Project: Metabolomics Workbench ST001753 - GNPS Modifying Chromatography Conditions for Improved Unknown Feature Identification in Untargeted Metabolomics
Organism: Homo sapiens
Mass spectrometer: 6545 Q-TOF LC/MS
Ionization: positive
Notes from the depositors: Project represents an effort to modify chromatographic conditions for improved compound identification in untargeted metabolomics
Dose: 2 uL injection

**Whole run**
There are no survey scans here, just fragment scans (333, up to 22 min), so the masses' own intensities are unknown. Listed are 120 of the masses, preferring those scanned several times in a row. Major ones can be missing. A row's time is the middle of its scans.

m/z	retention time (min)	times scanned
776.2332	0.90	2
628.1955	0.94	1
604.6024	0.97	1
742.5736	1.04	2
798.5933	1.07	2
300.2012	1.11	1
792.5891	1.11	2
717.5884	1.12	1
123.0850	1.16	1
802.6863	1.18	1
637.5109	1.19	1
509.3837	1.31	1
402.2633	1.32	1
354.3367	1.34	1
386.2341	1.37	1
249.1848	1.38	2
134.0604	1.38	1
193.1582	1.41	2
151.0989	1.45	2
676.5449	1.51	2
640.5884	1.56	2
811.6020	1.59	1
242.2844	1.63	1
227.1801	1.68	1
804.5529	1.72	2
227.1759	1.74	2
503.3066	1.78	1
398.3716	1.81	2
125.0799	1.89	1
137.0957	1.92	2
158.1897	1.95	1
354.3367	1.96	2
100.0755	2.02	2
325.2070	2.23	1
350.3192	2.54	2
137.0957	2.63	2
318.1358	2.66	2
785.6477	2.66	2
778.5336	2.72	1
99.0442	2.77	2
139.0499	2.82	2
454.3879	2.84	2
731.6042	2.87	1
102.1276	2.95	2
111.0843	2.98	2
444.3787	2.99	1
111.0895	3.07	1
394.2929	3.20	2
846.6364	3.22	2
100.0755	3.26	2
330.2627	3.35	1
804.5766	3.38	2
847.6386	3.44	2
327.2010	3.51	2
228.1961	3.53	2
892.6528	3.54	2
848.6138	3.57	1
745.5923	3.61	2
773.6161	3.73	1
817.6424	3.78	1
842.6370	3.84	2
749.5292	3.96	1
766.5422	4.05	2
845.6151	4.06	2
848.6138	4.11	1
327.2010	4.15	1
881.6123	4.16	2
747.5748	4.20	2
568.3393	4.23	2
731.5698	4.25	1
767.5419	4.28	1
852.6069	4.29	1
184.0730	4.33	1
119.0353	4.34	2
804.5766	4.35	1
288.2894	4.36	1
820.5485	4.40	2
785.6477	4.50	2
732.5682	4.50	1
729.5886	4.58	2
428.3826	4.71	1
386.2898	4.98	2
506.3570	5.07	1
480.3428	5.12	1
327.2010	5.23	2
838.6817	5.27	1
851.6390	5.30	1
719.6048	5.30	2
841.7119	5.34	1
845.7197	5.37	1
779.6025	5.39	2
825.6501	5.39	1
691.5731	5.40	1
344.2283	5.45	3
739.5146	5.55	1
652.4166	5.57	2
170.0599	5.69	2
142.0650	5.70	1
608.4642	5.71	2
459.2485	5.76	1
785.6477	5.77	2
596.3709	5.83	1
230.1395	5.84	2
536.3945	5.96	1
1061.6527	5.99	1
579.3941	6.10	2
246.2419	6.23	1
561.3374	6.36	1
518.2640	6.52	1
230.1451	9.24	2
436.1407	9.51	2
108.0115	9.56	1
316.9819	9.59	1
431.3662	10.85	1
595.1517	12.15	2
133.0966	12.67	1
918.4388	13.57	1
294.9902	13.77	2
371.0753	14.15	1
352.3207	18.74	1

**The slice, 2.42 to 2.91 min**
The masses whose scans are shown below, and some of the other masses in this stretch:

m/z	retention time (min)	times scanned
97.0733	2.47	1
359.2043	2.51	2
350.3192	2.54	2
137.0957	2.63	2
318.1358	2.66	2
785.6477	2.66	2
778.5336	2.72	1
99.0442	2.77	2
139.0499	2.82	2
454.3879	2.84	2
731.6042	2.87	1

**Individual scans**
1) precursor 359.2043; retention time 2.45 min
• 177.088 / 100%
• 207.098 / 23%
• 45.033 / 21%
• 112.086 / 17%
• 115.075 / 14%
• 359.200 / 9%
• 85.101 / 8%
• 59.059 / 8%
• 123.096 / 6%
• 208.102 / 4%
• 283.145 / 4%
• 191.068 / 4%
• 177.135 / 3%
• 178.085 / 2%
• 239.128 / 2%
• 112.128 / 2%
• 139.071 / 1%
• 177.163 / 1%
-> Ion formula probably C14H27N6O5+.
Peak assignments: 45.033: C2H5O+; 85.101: C6H13+; 112.086: C5H10N3+; 115.075: C6H11O2+; 207.098: C7H15N2O5+ loss of C7H12N4; 359.200: C14H27N6O5+ (precursor)

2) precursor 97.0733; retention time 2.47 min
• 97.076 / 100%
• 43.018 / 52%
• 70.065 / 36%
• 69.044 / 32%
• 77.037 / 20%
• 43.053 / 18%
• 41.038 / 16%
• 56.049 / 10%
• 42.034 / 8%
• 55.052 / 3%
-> Fragments with one fitting formula: 56.049 C3H6N+, 43.053 C3H7+. No formula scored well. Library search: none.

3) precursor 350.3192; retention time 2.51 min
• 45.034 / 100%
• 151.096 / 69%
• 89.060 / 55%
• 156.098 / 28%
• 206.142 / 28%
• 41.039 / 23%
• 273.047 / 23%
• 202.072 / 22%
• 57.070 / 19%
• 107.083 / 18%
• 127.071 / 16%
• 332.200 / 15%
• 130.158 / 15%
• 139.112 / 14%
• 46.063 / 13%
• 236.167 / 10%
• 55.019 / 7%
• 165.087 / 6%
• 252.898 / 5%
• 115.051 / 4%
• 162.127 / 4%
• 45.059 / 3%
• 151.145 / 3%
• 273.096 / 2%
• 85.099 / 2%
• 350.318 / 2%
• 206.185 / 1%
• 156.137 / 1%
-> Fragments with one fitting formula: 130.158 C8H20N+, 89.060 C4H9O2+, 57.070 C4H9+, 45.034 C2H5O+, 41.039 C3H5+. No formula scored well. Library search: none.

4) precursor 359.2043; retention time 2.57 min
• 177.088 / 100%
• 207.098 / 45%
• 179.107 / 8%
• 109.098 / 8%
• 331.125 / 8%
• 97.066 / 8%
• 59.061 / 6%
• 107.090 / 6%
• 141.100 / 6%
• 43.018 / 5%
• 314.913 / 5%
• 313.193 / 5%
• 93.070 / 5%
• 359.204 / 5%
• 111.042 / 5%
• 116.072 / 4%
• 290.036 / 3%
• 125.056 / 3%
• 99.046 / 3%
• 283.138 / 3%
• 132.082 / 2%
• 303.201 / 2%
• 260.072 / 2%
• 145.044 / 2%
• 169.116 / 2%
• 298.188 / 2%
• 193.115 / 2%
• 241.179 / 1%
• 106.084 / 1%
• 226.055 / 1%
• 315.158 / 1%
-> Ion formula probably C14H27N6O5+. This scan alone may not settle the call.
Candidates for C14H28N6O6 [M+H-H2O]+, with the chance of each: COCN(CO)c1nc(N(COC)COC)nc(N(COC)COC)n1 27%; none of these 73%
Peak assignments: 43.018: C2H3O+; 59.061: C2H7N2+; 93.070: C7H9+; 97.066: C6H9O+; 177.088: C7H9N6+; 207.098: C7H15N2O5+ loss of C7H12N4; 359.204: C14H27N6O5+ (precursor)

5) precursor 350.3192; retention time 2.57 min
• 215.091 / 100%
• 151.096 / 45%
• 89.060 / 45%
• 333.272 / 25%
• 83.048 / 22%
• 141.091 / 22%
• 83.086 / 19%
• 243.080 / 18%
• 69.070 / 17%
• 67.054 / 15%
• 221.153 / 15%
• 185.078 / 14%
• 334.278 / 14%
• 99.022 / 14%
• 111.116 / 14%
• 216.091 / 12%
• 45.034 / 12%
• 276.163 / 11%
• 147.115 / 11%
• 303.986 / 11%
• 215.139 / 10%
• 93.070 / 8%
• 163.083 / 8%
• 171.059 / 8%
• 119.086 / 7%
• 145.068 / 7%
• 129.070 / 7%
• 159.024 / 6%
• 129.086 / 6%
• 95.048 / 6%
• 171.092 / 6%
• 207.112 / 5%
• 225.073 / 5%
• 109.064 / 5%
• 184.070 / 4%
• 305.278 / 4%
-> Fragments with one fitting formula: 129.070 C10H9+, 119.086 C9H11+, 111.116 C8H15+, 93.070 C7H9+, 89.060 C4H9O2+, 83.086 C6H11+, 69.070 C5H9+, 67.054 C5H7+, 45.034 C2H5O+. No formula scored well. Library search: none.

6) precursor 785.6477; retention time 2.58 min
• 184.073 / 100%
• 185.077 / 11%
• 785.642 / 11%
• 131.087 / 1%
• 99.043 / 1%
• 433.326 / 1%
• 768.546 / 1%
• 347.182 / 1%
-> [M+H]+ of SM 40:2;O2, C45H89N2O6P.
Peak assignments: 184.073: C5H15NO4P+

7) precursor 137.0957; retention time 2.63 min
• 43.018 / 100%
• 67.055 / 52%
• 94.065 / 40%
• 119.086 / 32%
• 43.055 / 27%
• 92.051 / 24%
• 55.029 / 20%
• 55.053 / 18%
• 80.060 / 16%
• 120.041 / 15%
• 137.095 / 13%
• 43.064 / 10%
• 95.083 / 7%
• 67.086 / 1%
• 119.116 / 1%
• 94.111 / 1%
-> The ion is C9H13O+.
Candidates for C9H12O [M+H]+, with the chance of each: nonatrienal, CCC=CC=CC=CC=O 11%; tricyclo[6.1.0.02,4]non-6-en-5-ol, OC1C=CC2CC2C2CC12 4%; tetracyclo[4.3.0.02,9.05,7]nonan-3-ol, OC1CC2C3CC4C1C4C23 4%; none of these 81%
Peak assignments: 43.018: C2H3O+ loss of C7H10; 43.055: C3H7+ loss of C6H6O; 55.053: C4H7+ loss of C5H6O; 67.055: C5H7+ loss of C4H6O; 119.086: C9H11+ loss of H2O; 137.095: C9H13O+ (precursor)

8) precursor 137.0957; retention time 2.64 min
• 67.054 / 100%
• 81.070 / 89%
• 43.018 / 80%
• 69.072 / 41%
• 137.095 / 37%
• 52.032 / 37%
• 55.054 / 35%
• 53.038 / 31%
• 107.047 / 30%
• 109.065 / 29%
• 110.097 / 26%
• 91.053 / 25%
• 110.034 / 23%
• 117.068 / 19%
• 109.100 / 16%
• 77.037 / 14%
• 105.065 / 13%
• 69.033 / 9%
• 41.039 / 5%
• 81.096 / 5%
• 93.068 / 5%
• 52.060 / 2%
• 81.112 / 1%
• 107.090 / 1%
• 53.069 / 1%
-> The ion is C9H13O+.
Peak assignments: 41.039: C3H5+ loss of C6H8O; 43.018: C2H3O+ loss of C7H10; 53.038: C4H5+ loss of C5H8O; 55.054: C4H7+ loss of C5H6O; 67.054: C5H7+ loss of C4H6O; 69.033: C4H5O+ loss of C5H8; 77.037: C6H5+ loss of C3H8O; 81.070: C6H9+ loss of C3H4O; 91.053: C7H7+ loss of C2H6O; 109.065: C7H9O+ loss of C2H4; 109.100: C8H13+ loss of CO; 137.095: C9H13O+ (precursor)

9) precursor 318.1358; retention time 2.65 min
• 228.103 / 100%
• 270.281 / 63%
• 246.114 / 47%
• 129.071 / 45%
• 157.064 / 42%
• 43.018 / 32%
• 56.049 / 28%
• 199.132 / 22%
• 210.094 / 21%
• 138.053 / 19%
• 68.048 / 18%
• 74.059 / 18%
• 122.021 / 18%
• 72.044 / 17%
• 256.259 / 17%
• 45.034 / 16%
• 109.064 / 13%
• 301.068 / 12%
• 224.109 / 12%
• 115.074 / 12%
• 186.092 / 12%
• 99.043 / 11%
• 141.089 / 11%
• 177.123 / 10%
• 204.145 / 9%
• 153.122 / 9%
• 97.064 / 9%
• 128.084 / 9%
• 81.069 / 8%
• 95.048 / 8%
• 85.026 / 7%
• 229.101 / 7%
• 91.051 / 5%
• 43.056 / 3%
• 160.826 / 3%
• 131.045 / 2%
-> Losses from the precursor: C5H8O4 to 186.092. Fragments with one fitting formula: 129.071 C10H9+, 81.069 C6H9+, 74.059 C3H8NO+, 72.044 C3H6NO+, 56.049 C3H6N+, 45.034 C2H5O+, 43.018 C2H3O+. No formula scored well. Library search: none.

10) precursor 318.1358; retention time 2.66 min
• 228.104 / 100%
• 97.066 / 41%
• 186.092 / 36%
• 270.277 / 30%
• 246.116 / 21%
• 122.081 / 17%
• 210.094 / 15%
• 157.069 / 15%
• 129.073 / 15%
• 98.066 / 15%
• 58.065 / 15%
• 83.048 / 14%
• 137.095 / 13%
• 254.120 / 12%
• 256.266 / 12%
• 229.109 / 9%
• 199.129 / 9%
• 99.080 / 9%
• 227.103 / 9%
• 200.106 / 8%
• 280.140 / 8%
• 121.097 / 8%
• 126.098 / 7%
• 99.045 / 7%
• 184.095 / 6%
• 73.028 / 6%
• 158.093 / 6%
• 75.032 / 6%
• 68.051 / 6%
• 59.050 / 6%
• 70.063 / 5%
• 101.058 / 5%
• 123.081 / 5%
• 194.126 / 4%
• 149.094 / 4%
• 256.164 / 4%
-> Losses from the precursor: CH2O2 + H2O to 254.120, C5H8O4 to 186.092. Fragments with one fitting formula: 122.081 C4H12NO3+, 99.045 C5H7O2+, 97.066 C6H9O+, 73.028 C3H5O2+, 59.050 C3H7O+, 58.065 C3H8N+. Candidate ion formulas, none certain: C14H24NO5S+, score 0.25. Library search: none.

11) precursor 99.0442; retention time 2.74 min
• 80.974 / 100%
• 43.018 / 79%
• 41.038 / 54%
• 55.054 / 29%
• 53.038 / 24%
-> Ion C5H7O2+, likely [M+H]+ of C5H6O2; structure open.
Peak assignments: 41.038: C3H5+ loss of C2H2O2; 43.018: C2H3O+ loss of C3H4O; 53.038: C4H5+ loss of CH2O2; 55.054: C4H7+ loss of CO2

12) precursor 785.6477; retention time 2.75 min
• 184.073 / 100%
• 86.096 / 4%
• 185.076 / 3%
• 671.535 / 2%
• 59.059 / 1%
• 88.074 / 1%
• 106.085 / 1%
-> Likely the lipid SM 40:2;O2 (C45H89N2O6P, [M+H]+).
Peak assignments: 184.073: C5H15NO4P+

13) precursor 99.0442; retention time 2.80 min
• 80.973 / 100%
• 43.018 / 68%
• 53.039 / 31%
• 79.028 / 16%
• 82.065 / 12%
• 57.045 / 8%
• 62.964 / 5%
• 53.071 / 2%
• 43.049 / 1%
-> Ion C5H7O2+, likely [M+H]+ of C5H6O2; structure open. Much of the strong signal is not assigned to this ion.

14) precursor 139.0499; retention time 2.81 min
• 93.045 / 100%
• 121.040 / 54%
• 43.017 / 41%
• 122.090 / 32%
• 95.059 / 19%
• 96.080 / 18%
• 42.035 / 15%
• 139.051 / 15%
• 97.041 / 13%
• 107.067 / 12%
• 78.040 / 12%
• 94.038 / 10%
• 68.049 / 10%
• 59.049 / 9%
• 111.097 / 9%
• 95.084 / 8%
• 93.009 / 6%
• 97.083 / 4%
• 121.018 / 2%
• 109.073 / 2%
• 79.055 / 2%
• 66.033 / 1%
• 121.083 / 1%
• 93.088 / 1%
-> Ion C6H7N2O2+, likely [M+H]+ of C6H6N2O2; structure open.
Candidates for C6H6N2O2 [M+H]+, with the chance of each: Urocanic acid, O=C(O)C=Cc1cnc[nH]1 44%; 2-aminonicotinic acid, Nc1ncccc1C(=O)O 6%; none of these 50%
Peak assignments: 43.017: C2H3O+ loss of C4H4N2O; 68.049: C4H6N+ loss of C2HNO2; 93.009: C4HN2O+ loss of C2H6O; 93.045: C5H5N2+ loss of CH2O2; 95.059: C5H7N2+ loss of CO2; 121.040: C6H5N2O+ loss of H2O; 139.051: C6H7N2O2+ (precursor)

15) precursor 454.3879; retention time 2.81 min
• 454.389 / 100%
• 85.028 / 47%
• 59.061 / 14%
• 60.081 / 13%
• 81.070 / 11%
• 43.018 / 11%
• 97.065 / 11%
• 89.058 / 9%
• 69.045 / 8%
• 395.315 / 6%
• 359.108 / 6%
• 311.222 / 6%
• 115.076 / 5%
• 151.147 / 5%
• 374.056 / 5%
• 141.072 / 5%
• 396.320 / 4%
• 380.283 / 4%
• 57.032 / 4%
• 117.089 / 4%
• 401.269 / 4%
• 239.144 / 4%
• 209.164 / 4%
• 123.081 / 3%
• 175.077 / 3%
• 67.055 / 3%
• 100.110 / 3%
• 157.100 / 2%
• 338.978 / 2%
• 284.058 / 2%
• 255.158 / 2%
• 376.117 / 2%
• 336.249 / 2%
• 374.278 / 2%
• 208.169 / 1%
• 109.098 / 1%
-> Level 3: CAR 20:1 | C27H51NO4 | [M+H]+. The chain is known only by its carbons and double bonds.
Peak assignments: 43.018: C2H3O+; 57.032: C3H5O+; 60.081: C3H10N+; 67.055: C5H7+; 81.070: C6H9+; 85.028: C4H5O2+; 97.065: C6H9O+; 115.076: C6H11O2+; 123.081: C8H11O+; 151.147: C11H19+; 255.158: C14H23O4+ loss of C13H29N; 311.222: C18H31O4+ loss of C9H21N; 395.315: C24H43O4+ loss of C3H9N; 454.389: C27H52NO4+ (precursor)

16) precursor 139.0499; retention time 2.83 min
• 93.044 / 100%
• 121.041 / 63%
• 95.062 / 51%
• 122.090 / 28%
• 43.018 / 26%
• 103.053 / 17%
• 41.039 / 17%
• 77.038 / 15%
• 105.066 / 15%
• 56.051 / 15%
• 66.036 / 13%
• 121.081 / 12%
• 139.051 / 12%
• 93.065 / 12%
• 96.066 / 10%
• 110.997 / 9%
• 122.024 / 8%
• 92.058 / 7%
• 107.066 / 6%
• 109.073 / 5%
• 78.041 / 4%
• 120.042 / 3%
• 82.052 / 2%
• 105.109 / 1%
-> Ion C6H7N2O2+, likely [M+H]+ of C6H6N2O2; structure open.
Candidates for C6H6N2O2 [M+H]+, with the chance of each: Urocanic acid, O=C(O)C=Cc1cnc[nH]1 44%; 4-aminonicotinic acid, Nc1ccncc1C(=O)O 7%; 2-aminonicotinic acid, Nc1ncccc1C(=O)O 4%; none of these 45%
Peak assignments: 41.039: C3H5+ loss of C3H2N2O2; 43.018: C2H3O+ loss of C4H4N2O; 93.044: C5H5N2+ loss of CH2O2; 121.041: C6H5N2O+ loss of H2O; 122.024: C6H4NO2+ loss of NH3; 139.051: C6H7N2O2+ (precursor)

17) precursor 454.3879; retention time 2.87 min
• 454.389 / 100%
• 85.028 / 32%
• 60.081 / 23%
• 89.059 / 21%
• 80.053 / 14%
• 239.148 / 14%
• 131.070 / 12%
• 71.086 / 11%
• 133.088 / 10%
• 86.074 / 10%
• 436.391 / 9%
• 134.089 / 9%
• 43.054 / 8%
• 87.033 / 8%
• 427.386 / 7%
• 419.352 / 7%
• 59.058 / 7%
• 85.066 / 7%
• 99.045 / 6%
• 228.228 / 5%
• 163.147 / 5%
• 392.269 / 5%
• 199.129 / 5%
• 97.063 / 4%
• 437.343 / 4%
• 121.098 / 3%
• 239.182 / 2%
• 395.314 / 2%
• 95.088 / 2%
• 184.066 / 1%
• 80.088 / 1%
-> Level 3: CAR 20:1 | C27H51NO4 | [M+H]+. The chain is known only by its carbons and double bonds.
Peak assignments: 43.054: C3H7+; 60.081: C3H10N+; 71.086: C5H11+; 85.028: C4H5O2+; 131.070: C6H11O3+; 163.147: C12H19+; 395.314: C24H43O4+ loss of C3H9N; 419.352: C27H47O3+ loss of H2O + NH3; 454.389: C27H52NO4+ (precursor)

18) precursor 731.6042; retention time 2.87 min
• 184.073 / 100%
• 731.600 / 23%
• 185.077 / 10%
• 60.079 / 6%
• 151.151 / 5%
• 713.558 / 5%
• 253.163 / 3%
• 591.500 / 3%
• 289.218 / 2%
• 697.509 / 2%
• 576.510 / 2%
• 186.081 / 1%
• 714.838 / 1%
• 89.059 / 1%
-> SM 36:1;O2, C41H83N2O6P, [M+H]+; sphingomyelin by its class-specific fragments.
Peak assignments: 184.073: C5H15NO4P+; 731.600: C41H84N2O6P+ (precursor)

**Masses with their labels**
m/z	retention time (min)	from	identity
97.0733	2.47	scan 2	unlabelled
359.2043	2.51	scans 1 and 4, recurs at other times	tentatively C14H27N6O5+ (perhaps background, or a peak's tail)
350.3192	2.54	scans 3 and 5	unlabelled
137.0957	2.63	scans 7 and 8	C9H13O+
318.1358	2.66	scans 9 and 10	unlabelled
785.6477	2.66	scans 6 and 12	SM 40:2;O2, C45H89N2O6P [M+H]+
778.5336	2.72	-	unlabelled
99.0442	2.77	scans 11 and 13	probably C5H6O2 [M+H]+
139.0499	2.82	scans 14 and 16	probably C6H6N2O2 [M+H]+
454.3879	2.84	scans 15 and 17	CAR 20:1, C27H51NO4 [M+H]+
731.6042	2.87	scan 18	SM 36:1;O2, C41H83N2O6P [M+H]+